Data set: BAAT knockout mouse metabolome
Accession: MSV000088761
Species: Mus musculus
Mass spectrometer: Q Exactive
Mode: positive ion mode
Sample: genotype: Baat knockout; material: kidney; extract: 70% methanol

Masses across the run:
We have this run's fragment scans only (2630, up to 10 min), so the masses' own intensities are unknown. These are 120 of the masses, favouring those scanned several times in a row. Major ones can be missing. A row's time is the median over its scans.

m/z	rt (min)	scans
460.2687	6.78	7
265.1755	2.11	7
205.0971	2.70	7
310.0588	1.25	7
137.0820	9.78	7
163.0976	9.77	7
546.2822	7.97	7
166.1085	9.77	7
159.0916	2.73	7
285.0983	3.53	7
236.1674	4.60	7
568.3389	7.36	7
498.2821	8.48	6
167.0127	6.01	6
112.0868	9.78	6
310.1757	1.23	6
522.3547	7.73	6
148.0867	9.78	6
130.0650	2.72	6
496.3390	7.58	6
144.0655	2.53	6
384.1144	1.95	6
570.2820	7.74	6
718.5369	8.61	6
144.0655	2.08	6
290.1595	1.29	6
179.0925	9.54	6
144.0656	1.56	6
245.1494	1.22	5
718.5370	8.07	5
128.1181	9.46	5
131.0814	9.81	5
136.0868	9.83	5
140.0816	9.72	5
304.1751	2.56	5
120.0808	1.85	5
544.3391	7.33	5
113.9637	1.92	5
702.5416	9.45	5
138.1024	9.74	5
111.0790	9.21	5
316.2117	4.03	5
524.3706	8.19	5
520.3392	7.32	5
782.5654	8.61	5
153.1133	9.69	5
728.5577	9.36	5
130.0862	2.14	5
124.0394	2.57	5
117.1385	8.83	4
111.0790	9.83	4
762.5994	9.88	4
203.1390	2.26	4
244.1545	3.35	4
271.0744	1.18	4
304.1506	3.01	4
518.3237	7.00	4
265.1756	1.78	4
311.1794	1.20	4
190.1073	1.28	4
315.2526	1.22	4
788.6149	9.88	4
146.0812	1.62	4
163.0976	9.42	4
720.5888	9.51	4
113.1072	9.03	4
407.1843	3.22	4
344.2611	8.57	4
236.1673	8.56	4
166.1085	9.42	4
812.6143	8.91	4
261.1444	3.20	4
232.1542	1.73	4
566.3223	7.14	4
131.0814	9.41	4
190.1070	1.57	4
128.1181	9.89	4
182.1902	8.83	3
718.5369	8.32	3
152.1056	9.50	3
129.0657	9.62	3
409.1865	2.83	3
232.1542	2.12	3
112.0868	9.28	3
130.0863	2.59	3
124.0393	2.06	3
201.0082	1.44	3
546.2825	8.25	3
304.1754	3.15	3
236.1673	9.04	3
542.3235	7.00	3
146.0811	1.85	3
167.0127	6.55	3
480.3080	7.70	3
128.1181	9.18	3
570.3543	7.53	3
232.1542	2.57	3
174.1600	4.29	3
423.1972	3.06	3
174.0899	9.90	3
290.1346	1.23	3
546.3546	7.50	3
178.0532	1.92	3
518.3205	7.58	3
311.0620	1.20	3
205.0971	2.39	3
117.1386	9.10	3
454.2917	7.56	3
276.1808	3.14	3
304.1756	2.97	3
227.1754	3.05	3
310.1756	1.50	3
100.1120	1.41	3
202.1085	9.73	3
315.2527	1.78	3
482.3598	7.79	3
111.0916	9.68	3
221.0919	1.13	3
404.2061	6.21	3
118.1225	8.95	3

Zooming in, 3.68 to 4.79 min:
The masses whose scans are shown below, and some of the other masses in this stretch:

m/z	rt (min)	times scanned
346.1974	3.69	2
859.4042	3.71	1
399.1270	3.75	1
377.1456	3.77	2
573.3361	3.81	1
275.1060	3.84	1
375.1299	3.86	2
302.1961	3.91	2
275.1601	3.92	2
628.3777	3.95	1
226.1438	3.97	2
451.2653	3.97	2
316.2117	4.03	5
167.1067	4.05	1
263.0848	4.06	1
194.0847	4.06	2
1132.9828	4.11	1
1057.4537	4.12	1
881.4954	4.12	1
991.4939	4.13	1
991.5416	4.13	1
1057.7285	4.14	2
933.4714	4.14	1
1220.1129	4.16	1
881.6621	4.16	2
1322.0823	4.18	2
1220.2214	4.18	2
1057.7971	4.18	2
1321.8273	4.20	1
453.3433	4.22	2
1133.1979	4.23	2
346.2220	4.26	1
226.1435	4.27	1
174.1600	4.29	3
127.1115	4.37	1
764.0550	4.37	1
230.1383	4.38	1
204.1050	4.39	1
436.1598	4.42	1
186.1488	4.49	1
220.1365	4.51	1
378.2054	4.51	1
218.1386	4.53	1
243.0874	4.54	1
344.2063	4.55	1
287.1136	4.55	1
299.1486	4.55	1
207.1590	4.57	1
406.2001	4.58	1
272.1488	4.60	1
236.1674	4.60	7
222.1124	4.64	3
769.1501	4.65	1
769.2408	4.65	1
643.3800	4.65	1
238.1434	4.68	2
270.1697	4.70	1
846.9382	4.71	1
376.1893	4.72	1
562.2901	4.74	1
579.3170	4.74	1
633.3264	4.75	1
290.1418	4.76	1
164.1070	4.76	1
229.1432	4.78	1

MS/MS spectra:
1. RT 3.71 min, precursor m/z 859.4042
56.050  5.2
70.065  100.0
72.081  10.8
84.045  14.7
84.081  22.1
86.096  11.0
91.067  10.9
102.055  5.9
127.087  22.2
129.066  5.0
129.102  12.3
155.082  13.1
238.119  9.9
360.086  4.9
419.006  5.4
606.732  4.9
Ion formula probably C36H59N8O16+. Estimated probability 0.66.
Peak assignments:
56.050 C3H6N+
70.065 C4H8N+
72.081 C4H10N+
84.045 C4H6NO+
84.081 C5H10N+
86.096 C5H12N+
102.055 C4H8NO2+
127.087 C6H11N2O+
129.066 C5H9N2O2+
129.102 C6H13N2O+
155.082 C7H11N2O2+
238.119 C11H16N3O3+
419.006 C10H7N6O13+
Candidates for C36H58N8O16 [M+H]+, with the chance of each:
CCC(C)C(NC(=O)C(NC(=O)C1CCCN1C(=O)CN)C(C)O)C(=O)NC(CCC(=O)O)C(=O)NC(CCC(=O)O)C(=O)NC(C(=O)NC(CC(=O)O)C(=O)O)C(C)C (0.47)
not listed (0.53)

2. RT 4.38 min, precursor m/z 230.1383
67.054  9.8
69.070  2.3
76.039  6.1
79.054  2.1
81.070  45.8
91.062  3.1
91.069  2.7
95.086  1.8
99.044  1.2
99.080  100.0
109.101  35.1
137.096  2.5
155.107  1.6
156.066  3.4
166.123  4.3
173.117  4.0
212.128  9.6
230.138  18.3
Ion formula C11H20NO4+; adduct and structure open. Estimated probability 1.00. Likely class: Carboxylic acids and derivatives.
Peak assignments:
67.054 C5H7+ loss of C6H13NO4
76.039 C2H6NO2+ loss of C9H14O2
81.070 C6H9+ loss of C5H11NO4
99.080 C6H11O+ loss of C5H9NO3
109.101 C8H13+ loss of C3H7NO4
166.123 C10H16NO+ loss of CH2O2 + H2O
173.117 C9H17O3+ loss of C2H3NO
212.128 C11H18NO3+ loss of H2O
230.138 precursor

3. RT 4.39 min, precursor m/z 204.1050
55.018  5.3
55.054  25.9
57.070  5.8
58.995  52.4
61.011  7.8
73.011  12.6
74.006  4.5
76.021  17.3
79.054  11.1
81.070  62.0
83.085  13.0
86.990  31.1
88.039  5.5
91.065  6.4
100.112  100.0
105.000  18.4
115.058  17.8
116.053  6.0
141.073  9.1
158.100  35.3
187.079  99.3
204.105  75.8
Ion formula C9H18NO2S+; adduct and structure open. Estimated probability 1.00. Likely class: Carboxylic acids and derivatives.
Peak assignments:
55.018 C3H3O+ loss of C6H15NOS
55.054 C4H7+ loss of C5H11NO2S
57.070 C4H9+ loss of C5H9NO2S
58.995 C2H3S+ loss of C7H15NO2
61.011 C2H5S+ loss of C7H13NO2
73.011 C3H5S+ loss of C6H13NO2
74.006 C2H4NS+ loss of C7H14O2
76.021 C2H6NS+ loss of C7H12O2
79.054 C6H7+
81.070 C6H9+ loss of C3H9NO2S
83.085 C6H11+ loss of C3H7NO2S
86.990 C3H3OS+ loss of C6H15NO
88.039 C3H6NO2+ loss of C6H12S
100.112 C6H14N+ loss of C3H4O2S
105.000 C3H5O2S+ loss of C6H13N
115.058 C6H11S+ loss of C3H7NO2
116.053 C5H10NS+ loss of C4H8O2
141.073 C8H13S+ loss of CH5NO2
158.100 C8H16NS+ loss of CH2O2
187.079 C9H15O2S+ loss of NH3
204.105 precursor

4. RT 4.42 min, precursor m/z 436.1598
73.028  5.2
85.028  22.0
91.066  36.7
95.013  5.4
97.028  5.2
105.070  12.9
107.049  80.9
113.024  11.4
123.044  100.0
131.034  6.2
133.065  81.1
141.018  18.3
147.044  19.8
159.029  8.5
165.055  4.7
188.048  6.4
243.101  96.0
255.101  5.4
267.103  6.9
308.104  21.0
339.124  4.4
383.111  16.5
C21H26NO9+; most likely C21H22O9 as [M+NH4]+. No structure assigned. Estimated probability 0.98.
Peak assignments:
73.028 C3H5O2+
85.028 C4H5O2+
95.013 C5H3O2+
97.028 C5H5O2+
105.070 C8H9+
107.049 C7H7O+
113.024 C5H5O3+
123.044 C7H7O2+
131.034 C5H7O4+
133.065 C9H9O+
141.018 C6H5O4+
147.044 C9H7O2+
159.029 C6H7O5+
165.055 C9H9O3+
243.101 C15H15O3+ loss of C6H11NO6
255.101 C16H15O3+ loss of C5H11NO6
308.104 C19H16O4+•
383.111 C21H19O7+ loss of 2 H2O + NH3
Candidates for C21H22O9 [M+NH4]+, with the chance of each:
Equol 7-O-glucuronide, O=C(O)C1OC(Oc2ccc3c(c2)OCC(c2ccc(O)cc2)C3)C(O)C(O)C1O (0.27)
Equol 4'-O-glucuronide, O=C(O)C1OC(Oc2ccc(C3COc4cc(O)ccc4C3)cc2)C(O)C(O)C1O (0.09)
not listed (0.64)

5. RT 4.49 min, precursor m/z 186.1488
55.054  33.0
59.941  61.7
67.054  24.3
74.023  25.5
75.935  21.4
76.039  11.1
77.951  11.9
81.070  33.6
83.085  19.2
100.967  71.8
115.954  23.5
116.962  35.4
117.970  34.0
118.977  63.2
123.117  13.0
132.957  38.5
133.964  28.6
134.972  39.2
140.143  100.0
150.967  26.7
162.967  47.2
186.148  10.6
C10H20NO2+; most likely C10H19NO2 as [M+H]+. No structure assigned. Some main peaks are unassigned, so the spectrum may be mixed.

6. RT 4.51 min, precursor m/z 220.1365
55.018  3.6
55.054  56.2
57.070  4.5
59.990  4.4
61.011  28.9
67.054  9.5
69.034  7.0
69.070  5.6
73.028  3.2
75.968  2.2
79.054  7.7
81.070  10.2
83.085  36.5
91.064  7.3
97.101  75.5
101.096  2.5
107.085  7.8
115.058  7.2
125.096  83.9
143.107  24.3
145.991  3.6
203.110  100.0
Ion formula C10H22NO2S+; adduct and structure open. Estimated probability 0.96.
Peak assignments:
55.054 C4H7+ loss of C6H15NO2S
57.070 C4H9+ loss of C6H13NO2S
59.990 CH2NS+ loss of C9H20O2
61.011 C2H5S+ loss of C8H17NO2
67.054 C5H7+
69.034 C4H5O+
69.070 C5H9+ loss of C5H13NO2S
79.054 C6H7+
81.070 C6H9+
83.085 C6H11+ loss of C4H11NO2S
97.101 C7H13+ loss of C3H9NO2S
107.085 C8H11+
115.058 C6H11S+ loss of C4H11NO2
125.096 C8H13O+
143.107 C8H15O2+ loss of C2H7NS
203.110 C10H19O2S+ loss of NH3

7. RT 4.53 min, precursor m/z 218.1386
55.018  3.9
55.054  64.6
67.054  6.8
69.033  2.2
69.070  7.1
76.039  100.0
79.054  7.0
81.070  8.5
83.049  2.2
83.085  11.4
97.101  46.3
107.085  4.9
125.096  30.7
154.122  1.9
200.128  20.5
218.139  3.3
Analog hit: 3-hydroxynonanoyl glycine | CCCCCCC(O)CC(=O)NCC(=O)O | [M+H]+ | delta -14.0157 | -CH2. Likely C10H19NO4, observed as [M+H]+. Reads as one CH2 fewer (demethylated form or lower homolog).
Peak assignments:
55.018 C3H3O+ loss of C7H17NO3
55.054 C4H7+ loss of C6H13NO4
67.054 C5H7+ loss of C5H13NO4
69.033 C4H5O+ loss of C6H15NO3
69.070 C5H9+ loss of C5H11NO4
76.039 C2H6NO2+ loss of C8H14O2
79.054 C6H7+
81.070 C6H9+ loss of C4H11NO4
83.049 C5H7O+ loss of C5H13NO3
83.085 C6H11+ loss of C4H9NO4
97.101 C7H13+ loss of C3H7NO4
107.085 C8H11+
125.096 C8H13O+ loss of C2H7NO3
154.122 C9H16NO+ loss of CH2O2 + H2O
200.128 C10H18NO3+ loss of H2O
218.139 precursor

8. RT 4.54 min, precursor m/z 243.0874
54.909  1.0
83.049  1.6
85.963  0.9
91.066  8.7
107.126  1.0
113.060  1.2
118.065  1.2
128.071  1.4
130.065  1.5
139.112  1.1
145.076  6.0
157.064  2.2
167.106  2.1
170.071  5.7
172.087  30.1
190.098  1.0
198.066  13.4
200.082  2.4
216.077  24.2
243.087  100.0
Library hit: lumichrome; C12H10N4O2; [M+H]+; Cc1cc2nc3nc(O)nc(O)c3nc2cc1C.
Peak assignments:
118.065 C8H8N+ loss of C4H3N3O2
130.065 C9H8N+ loss of C3H3N3O2
145.076 C9H9N2+ loss of C3H2N2O2
170.071 C10H8N3+ loss of C2H3NO2
172.087 C10H10N3+ loss of C2HNO2
198.066 C11H8N3O+ loss of CH3NO
200.082 C11H10N3O+ loss of HNCO
216.077 C11H10N3O2+ loss of HCN
243.087 precursor

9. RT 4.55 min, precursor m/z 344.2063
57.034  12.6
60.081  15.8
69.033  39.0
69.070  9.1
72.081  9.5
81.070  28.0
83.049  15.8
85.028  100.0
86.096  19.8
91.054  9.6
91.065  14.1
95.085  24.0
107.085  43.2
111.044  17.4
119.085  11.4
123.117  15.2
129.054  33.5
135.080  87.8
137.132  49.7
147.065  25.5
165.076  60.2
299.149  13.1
Level 3: CAR 10:2;O2 | C17H29NO6 | [M+H]+.
Peak assignments:
57.034 C3H5O+
60.081 C3H10N+
69.033 C4H5O+
69.070 C5H9+
72.081 C4H10N+
81.070 C6H9+
83.049 C5H7O+
85.028 C4H5O2+
86.096 C5H12N+
91.054 C7H7+
95.085 C7H11+
107.085 C8H11+
111.044 C6H7O2+
119.085 C9H11+
123.117 C9H15+
129.054 C6H9O3+
135.080 C9H11O+
137.132 C10H17+
147.065 C6H11O4+ loss of C11H19NO2
165.076 C6H13O5+ loss of C11H17NO
299.149 C15H23O6+ loss of C2H7N

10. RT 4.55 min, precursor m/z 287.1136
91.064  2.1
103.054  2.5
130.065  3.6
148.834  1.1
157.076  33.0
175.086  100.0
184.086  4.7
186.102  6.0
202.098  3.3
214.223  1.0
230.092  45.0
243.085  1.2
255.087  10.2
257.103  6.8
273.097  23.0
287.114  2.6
C14H15N4O3+; most likely C14H14N4O3 as [M+H]+. No structure assigned. Estimated probability 0.96.
Peak assignments:
157.076 C10H9N2+ loss of C4H6N2O3
175.086 C10H11N2O+ loss of C4H4N2O2
184.086 C11H10N3+ loss of C3H5NO3
186.102 C11H12N3+ loss of C3H3NO3
230.092 C12H12N3O2+ loss of C2H3NO
255.087 C13H11N4O2+ loss of CH4O
257.103 C13H13N4O2+ loss of CH2O
273.097 C13H13N4O3+ loss of CH2
287.114 precursor
Candidates for C14H14N4O3 [M+H]+, with the chance of each:
10-(methoxymethyl)-7,8-dimethylbenzo[g]pteridine-2,4-dione, COCn1c2nc(=O)[nH]c(=O)c-2nc2cc(C)c(C)cc21 (0.32)
10-(2-hydroxyethyl)-7,8-dimethylbenzo[g]pteridine-2,4-dione, Cc1cc2nc3c(=O)[nH]c(=O)nc-3n(CCO)c2cc1C (0.08)
COCn1c(=O)nc(O)c2nc3cc(C)c(C)cc3nc21 (in silico) (0.04)
Cc1cc2c(cc1C)[n+]([O-])c1c(=O)n(C)c(=O)nc-1n2C (0.03)
not listed (0.53)

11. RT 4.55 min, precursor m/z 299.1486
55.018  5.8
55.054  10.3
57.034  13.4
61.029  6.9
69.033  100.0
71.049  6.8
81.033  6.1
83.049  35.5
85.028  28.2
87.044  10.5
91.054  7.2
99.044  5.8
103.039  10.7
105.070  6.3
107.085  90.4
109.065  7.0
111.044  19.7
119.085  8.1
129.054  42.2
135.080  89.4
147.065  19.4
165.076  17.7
C15H23O6+; most likely C15H22O6 as [M+H]+. No structure assigned. Estimated probability 0.98.
Peak assignments:
55.018 C3H3O+
55.054 C4H7+
57.034 C3H5O+
61.029 C2H5O2+
69.033 C4H5O+
71.049 C4H7O+
81.033 C5H5O+
83.049 C5H7O+
85.028 C4H5O2+
87.044 C4H7O2+
91.054 C7H7+
99.044 C5H7O2+
103.039 C4H7O3+ loss of C11H16O3
105.070 C8H9+ loss of C7H14O6
107.085 C8H11+ loss of C7H12O6
109.065 C7H9O+ loss of C8H14O5
111.044 C6H7O2+ loss of C9H16O4
119.085 C9H11+ loss of C6H12O6
129.054 C6H9O3+ loss of C9H14O3
135.080 C9H11O+ loss of C6H12O5
147.065 C6H11O4+ loss of C9H12O2
165.076 C6H13O5+ loss of C9H10O
Candidates for C15H22O6 [M+H]+, with the chance of each:
Cc1ccc(C2OCC(O)C(C(O)C(O)CO)O2)cc1C (0.14)
Cc1ccc(C2OC(CO)C(O)C(C(O)CO)O2)cc1C (0.11)
Cc1ccc(C2OCC(O)C(C(O)C(O)CO)O2)c(C)c1 (0.05)
not listed (0.70)

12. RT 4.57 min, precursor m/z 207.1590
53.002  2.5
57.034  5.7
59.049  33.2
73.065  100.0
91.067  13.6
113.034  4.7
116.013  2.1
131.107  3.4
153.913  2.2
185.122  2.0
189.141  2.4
C10H23O4+; most likely C10H22O4 as [M+H]+. No structure assigned. Estimated probability 0.94.
Peak assignments:
57.034 C3H5O+
59.049 C3H7O+ loss of C7H16O3
73.065 C4H9O+ loss of C6H14O3
Candidates for C10H22O4 [M+H]+, with the chance of each:
COCC(C)OCC(C)OCC(C)O (0.29)
2-[2-(2-methoxypropoxy)propoxy]propan-1-ol, COC(C)COC(C)COC(C)CO (0.07)
1-[2-(2-methoxypropoxy)propoxy]propan-2-ol, COC(C)COC(C)COCC(C)O (0.05)
not listed (0.59)

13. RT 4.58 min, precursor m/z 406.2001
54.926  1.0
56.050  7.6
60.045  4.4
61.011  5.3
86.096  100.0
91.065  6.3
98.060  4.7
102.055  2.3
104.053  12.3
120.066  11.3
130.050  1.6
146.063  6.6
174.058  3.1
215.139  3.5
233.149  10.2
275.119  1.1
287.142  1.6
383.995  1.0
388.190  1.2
C17H32N3O6S+; most likely C17H31N3O6S as [M+H]+. No structure assigned. Estimated probability 1.00.
Peak assignments:
56.050 C3H6N+
60.045 C2H6NO+
61.011 C2H5S+
86.096 C5H12N+
98.060 C5H8NO+
104.053 C4H10NS+
120.066 C4H10NO3+
146.063 C6H12NOS+
233.149 C10H21N2O4+ loss of C7H11NO2S
Candidates for C17H31N3O6S [M+H]+, with the chance of each:
COC(=O)C(CO)NC(=O)C(CC(C)C)NC(=O)C(CCSC)NC(C)=O (in silico) (0.17)
not listed (0.83)

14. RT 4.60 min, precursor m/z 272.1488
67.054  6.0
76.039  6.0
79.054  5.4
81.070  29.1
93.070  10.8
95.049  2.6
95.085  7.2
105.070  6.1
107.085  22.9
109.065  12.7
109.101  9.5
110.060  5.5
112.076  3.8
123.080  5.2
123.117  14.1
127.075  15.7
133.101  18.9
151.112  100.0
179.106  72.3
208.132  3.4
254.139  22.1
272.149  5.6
Ion formula C13H22NO5+; adduct and structure open. Estimated probability 1.00. Likely class: Carboxylic acids and derivatives.
Peak assignments:
67.054 C5H7+
76.039 C2H6NO2+ loss of C11H16O3
79.054 C6H7+ loss of C7H15NO5
81.070 C6H9+ loss of C7H13NO5
93.070 C7H9+ loss of C6H13NO5
95.085 C7H11+ loss of C6H11NO5
105.070 C8H9+ loss of C5H13NO5
107.085 C8H11+ loss of C5H11NO5
109.065 C7H9O+ loss of C6H13NO4
109.101 C8H13+ loss of C5H9NO5
110.060 C6H8NO+ loss of C7H14O4
123.080 C8H11O+ loss of C5H11NO4
123.117 C9H15+ loss of C4H7NO5
127.075 C7H11O2+ loss of C6H11NO3
133.101 C10H13+ loss of C3H9NO5
151.112 C10H15O+ loss of C3H7NO4
179.106 C11H15O2+ loss of C2H7NO3
254.139 C13H20NO4+ loss of H2O
272.149 precursor

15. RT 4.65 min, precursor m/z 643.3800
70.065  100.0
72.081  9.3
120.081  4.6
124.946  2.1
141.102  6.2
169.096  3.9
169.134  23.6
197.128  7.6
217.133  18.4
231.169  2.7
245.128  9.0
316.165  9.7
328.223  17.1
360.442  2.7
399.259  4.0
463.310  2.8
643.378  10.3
C33H51N6O7+; most likely C33H50N6O7 as [M+H]+. No structure assigned. Estimated probability 1.00.
Peak assignments:
70.065 C4H8N+
72.081 C4H10N+
120.081 C8H10N+
141.102 C7H13N2O+
169.134 C9H17N2O+
197.128 C10H17N2O2+
217.133 C13H17N2O+
245.128 C14H17N2O2+
316.165 C17H22N3O3+
328.223 C16H30N3O4+
643.378 precursor

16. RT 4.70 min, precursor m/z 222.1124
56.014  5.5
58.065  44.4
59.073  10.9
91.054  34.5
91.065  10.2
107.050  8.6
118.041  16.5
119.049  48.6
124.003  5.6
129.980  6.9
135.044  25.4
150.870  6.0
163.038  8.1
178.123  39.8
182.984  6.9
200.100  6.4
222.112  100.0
Ion formula C12H16NO3+; adduct and structure open. Estimated probability 1.00.
Peak assignments:
58.065 C3H8N+ loss of C9H8O3
91.054 C7H7+ loss of C5H9NO3
107.050 C7H7O+ loss of C5H9NO2
118.041 C8H6O+•
119.049 C8H7O+ loss of C4H9NO2
135.044 C8H7O2+ loss of C4H9NO
163.038 C9H7O3+ loss of C3H9N
178.123 C11H16NO+ loss of CO2
222.112 precursor

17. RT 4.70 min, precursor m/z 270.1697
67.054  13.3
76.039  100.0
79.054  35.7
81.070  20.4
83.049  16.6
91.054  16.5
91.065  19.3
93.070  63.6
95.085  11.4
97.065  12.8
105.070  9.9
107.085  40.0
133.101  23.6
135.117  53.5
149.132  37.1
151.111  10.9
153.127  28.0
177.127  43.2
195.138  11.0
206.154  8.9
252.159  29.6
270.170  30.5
C14H24NO4+; most likely C14H23NO4 as [M+H]+. No structure assigned. Estimated probability 0.71.
Peak assignments:
67.054 C5H7+
76.039 C2H6NO2+ loss of C12H18O2
79.054 C6H7+ loss of C8H17NO4
81.070 C6H9+ loss of C8H15NO4
83.049 C5H7O+ loss of C9H17NO3
91.054 C7H7+ loss of C7H17NO4
93.070 C7H9+ loss of C7H15NO4
95.085 C7H11+ loss of C7H13NO4
97.065 C6H9O+ loss of C8H15NO3
105.070 C8H9+ loss of C6H15NO4
107.085 C8H11+ loss of C6H13NO4
133.101 C10H13+ loss of C4H11NO4
135.117 C10H15+ loss of C4H9NO4
149.132 C11H17+ loss of C3H7NO4
151.111 C10H15O+ loss of C4H9NO3
153.127 C10H17O+ loss of C4H7NO3
177.127 C12H17O+ loss of C2H7NO3
195.138 C12H19O2+ loss of C2H5NO2
206.154 C13H20NO+ loss of CH2O2 + H2O
252.159 C14H22NO3+ loss of H2O
270.170 precursor
Candidates for C14H23NO4 [M+H]+, with the chance of each:
CCCCCC1C(=O)CCC1CC(=O)NCC(=O)O (in silico) (0.12)
not listed (0.88)

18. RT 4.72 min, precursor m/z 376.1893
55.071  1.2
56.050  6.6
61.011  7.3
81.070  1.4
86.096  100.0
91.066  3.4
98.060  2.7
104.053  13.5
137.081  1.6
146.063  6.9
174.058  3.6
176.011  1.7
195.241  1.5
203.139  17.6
C16H30N3O5S+; most likely C16H29N3O5S as [M+H]+. No structure assigned. Estimated probability 0.99.
Peak assignments:
56.050 C3H6N+
61.011 C2H5S+
86.096 C5H12N+
104.053 C4H10NS+
146.063 C6H12NOS+
203.139 C9H19N2O3+ loss of C7H11NO2S
Candidates for C16H29N3O5S [M+H]+, with the chance of each:
CSCCC(NC(C)=O)C(=O)NC(CC(C)C)C(=O)NC(C)C(=O)O (in silico) (0.10)
COC(=O)CNC(=O)C(CC(C)C)NC(=O)C(CCSC)NC(C)=O (in silico) (0.04)
not listed (0.86)

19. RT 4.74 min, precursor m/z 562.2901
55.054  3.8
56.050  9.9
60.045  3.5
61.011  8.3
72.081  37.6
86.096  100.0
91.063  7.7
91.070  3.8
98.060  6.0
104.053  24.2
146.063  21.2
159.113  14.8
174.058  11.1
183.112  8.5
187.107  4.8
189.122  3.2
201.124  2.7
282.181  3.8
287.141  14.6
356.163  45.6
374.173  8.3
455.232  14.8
C24H44N5O8S+; most likely C24H43N5O8S as [M+H]+. No structure assigned. Estimated probability 1.00.
Peak assignments:
56.050 C3H6N+
61.011 C2H5S+
72.081 C4H10N+
86.096 C5H12N+
98.060 C5H8NO+
104.053 C4H10NS+
146.063 C6H12NOS+
159.113 C7H15N2O2+
174.058 C7H12NO2S+
183.112 C9H15N2O2+
187.107 C8H15N2O3+
356.163 C16H26N3O4S+
374.173 C16H28N3O5S+ loss of C8H16N2O3
455.232 C21H35N4O5S+ loss of C3H9NO3
Candidates for C24H43N5O8S [M+H]+, with the chance of each:
CSCCC(NC(C)=O)C(=O)NC(CC(C)C)C(=O)NC(CO)C(=O)NC(C(=O)NC(C)C(=O)O)C(C)C (in silico) (0.16)
not listed (0.84)

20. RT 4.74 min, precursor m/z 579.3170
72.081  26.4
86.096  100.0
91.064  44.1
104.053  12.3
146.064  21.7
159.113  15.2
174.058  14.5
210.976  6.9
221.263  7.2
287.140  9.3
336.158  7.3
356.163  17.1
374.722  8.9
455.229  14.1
Elutes with scan 19, and the two masses fit one molecule, C24H43N5O8S, as [M+H]+ there and [M+NH4]+ here. So this ion is probably C24H47N6O8S+.
Peak assignments:
72.081 C4H10N+
86.096 C5H12N+
104.053 C4H10NS+
146.064 C6H12NOS+
159.113 C7H15N2O2+
174.058 C7H12NO2S+
336.158 C13H26N3O5S+
356.163 C16H26N3O4S+
455.229 C16H35N6O7S+ loss of C8H12O

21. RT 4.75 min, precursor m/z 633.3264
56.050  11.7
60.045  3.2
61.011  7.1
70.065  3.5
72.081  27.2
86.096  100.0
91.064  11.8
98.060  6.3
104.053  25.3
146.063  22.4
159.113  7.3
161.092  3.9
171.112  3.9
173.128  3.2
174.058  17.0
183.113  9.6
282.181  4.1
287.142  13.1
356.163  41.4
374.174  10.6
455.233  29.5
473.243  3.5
C27H49N6O9S+; most likely C27H48N6O9S as [M+H]+. No structure assigned. Estimated probability 0.95. Likely class: Carboxylic acids and derivatives.
Peak assignments:
56.050 C3H6N+
61.011 C2H5S+
72.081 C4H10N+
86.096 C5H12N+
98.060 C5H8NO+
104.053 C4H10NS+
146.063 C6H12NOS+
159.113 C7H15N2O2+
174.058 C7H12NO2S+
183.113 C9H15N2O2+
282.181 C14H24N3O3+
356.163 C16H26N3O4S+
374.174 C16H28N3O5S+
Candidates for C27H48N6O9S [M+H]+, with the chance of each:
CSCCC(NC(C)=O)C(=O)NC(CC(C)C)C(=O)NC(CO)C(=O)NC(C(=O)NC(C)C(=O)NC(C)C(=O)O)C(C)C (in silico) (0.11)
not listed (0.89)

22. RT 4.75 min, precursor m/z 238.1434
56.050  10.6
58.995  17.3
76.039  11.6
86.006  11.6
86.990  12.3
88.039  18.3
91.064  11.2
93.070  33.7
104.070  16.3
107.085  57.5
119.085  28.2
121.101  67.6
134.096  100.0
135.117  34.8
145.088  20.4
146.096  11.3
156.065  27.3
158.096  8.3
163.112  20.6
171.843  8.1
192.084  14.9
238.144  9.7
Ion formula C13H20NO3+; adduct and structure open. Estimated probability 0.97.
Peak assignments:
56.050 C3H6N+ loss of C10H14O3
76.039 C2H6NO2+ loss of C11H14O
88.039 C3H6NO2+ loss of C10H14O
93.070 C7H9+ loss of C6H11NO3
104.070 C4H10NO2+ loss of C9H10O
107.085 C8H11+ loss of C5H9NO3
119.085 C9H11+ loss of C4H9NO3
121.101 C9H13+ loss of C4H7NO3
134.096 C9H12N+ loss of C4H8O3
135.117 C10H15+ loss of C3H5NO3
145.088 C10H11N+•
146.096 C10H12N+ loss of C3H8O3
156.065 C7H10NO3+ loss of C6H10
158.096 C11H12N+
163.112 C11H15O+ loss of C2H5NO2
238.144 precursor

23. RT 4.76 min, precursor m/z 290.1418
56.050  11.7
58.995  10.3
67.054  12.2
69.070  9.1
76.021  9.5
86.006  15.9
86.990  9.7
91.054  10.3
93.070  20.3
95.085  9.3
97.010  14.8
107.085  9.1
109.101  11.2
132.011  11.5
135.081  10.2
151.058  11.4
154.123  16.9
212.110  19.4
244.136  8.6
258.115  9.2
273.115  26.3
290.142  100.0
C13H24NO4S+; most likely C13H23NO4S as [M+H]+. No structure assigned. Estimated probability 0.99.
Peak assignments:
56.050 C3H6N+
58.995 C2H3S+
67.054 C5H7+
69.070 C5H9+
76.021 C2H6NS+
86.006 C3H4NS+
86.990 C3H3OS+
91.054 C7H7+
93.070 C7H9+ loss of C6H15NO4S
95.085 C7H11+ loss of C6H13NO4S
97.010 C5H5S+ loss of C8H19NO4
107.085 C8H11+ loss of C5H13NO4S
109.101 C8H13+ loss of C5H11NO4S
132.011 C4H6NO2S+ loss of C9H18O2
135.081 C9H11O+
151.058 C9H11S+
154.123 C9H16NO+ loss of C4H8O3S
212.110 C11H18NOS+ loss of C2H6O3
244.136 C12H22NO2S+ loss of CH2O2
258.115 C12H20NO3S+ loss of CH4O
273.115 C13H21O4S+ loss of NH3
290.142 precursor
Candidates for C13H23NO4S [M+H]+, with the chance of each:
COC(=O)CCCCCCCC1NC(C(=O)O)CS1 (in silico) (0.19)
not listed (0.81)

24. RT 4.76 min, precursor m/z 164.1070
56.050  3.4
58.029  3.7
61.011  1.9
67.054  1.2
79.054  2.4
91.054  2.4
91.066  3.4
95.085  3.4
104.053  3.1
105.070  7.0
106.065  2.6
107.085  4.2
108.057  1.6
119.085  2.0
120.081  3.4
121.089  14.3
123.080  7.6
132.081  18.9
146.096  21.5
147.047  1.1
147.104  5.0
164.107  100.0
Ion formula C10H14NO+; adduct and structure open. Estimated probability 1.00.
Peak assignments:
56.050 C3H6N+ loss of C7H8O
58.029 C2H4NO+ loss of C8H10
67.054 C5H7+ loss of C5H7NO
79.054 C6H7+ loss of C4H7NO
91.054 C7H7+ loss of C3H7NO
95.085 C7H11+ loss of C3H3NO
105.070 C8H9+ loss of C2H5NO
106.065 C7H8N+ loss of C3H6O
107.085 C8H11+ loss of C2H3NO
119.085 C9H11+ loss of CH3NO
120.081 C8H10N+ loss of C2H4O
121.089 C8H11N+•
123.080 C8H11O+ loss of C2H3N
132.081 C9H10N+ loss of CH4O
146.096 C10H12N+ loss of H2O
147.104 C10H13N+•
164.107 precursor

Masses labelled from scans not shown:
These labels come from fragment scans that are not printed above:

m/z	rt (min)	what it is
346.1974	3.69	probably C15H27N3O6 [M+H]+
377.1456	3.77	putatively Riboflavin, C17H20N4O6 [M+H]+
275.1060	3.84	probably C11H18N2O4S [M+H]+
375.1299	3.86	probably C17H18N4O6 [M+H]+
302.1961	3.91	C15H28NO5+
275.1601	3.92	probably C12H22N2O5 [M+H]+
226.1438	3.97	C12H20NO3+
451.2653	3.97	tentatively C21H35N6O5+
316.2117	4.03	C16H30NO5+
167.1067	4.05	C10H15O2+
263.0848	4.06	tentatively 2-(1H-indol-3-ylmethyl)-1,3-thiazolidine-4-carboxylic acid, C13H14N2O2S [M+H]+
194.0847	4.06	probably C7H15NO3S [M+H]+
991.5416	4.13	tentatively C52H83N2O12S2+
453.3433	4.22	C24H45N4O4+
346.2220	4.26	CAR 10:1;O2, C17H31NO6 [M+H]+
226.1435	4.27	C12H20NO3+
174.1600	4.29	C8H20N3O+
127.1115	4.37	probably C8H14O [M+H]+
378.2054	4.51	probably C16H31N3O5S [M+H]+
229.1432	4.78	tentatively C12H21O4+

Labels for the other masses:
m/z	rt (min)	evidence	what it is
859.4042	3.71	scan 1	tentatively C36H59N8O16+
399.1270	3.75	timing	probably [M+Na]+ of the molecule that gives 377.1456 (putatively Riboflavin)
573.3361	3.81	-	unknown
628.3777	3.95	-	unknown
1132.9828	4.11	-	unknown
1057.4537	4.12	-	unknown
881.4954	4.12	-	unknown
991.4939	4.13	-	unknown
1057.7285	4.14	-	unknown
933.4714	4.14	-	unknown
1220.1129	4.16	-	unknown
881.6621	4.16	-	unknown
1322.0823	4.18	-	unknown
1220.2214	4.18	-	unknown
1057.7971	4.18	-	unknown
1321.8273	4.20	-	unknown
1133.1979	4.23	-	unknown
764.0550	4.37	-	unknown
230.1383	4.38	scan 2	C11H20NO4+
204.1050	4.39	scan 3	C9H18NO2S+
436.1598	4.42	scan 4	probably C21H22O9 [M+NH4]+
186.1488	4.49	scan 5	probably C10H19NO2 [M+H]+ (the spectrum may be mixed)
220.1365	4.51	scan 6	C10H22NO2S+
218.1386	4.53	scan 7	probably C10H19NO4 [M+H]+
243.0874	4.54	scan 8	putatively lumichrome, C12H10N4O2 [M+H]+
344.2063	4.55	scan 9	CAR 10:2;O2, C17H29NO6 [M+H]+
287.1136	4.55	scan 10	probably C14H14N4O3 [M+H]+
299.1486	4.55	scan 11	probably C15H22O6 [M+H]+
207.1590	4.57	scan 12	probably C10H22O4 [M+H]+
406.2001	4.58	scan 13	probably C17H31N3O6S [M+H]+
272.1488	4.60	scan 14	C13H22NO5+
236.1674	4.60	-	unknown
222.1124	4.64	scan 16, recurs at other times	C12H16NO3+ (perhaps background, or a peak's tail)
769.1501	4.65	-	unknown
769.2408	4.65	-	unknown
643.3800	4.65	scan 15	probably C33H50N6O7 [M+H]+
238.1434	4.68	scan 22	C13H20NO3+
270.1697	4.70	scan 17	probably C14H23NO4 [M+H]+
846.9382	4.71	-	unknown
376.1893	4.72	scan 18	probably C16H29N3O5S [M+H]+
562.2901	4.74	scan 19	probably C24H43N5O8S [M+H]+
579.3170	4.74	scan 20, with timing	probably [M+NH4]+ of the molecule that gives 562.2901 (C24H43N5O8S)
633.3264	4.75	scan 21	probably C27H48N6O9S [M+H]+
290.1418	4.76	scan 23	probably C13H23NO4S [M+H]+
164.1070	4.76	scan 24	C10H14NO+

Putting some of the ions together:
- At 3.77 min, 2 masses probably come from one molecule, putatively Riboflavin (C17H20N4O6): 377.1456 [M+H]+ and 399.1270 [M+Na]+.
- At 4.74 min, 2 masses probably come from one molecule, C24H43N5O8S: 562.2901 [M+H]+ and 579.3170 [M+NH4]+.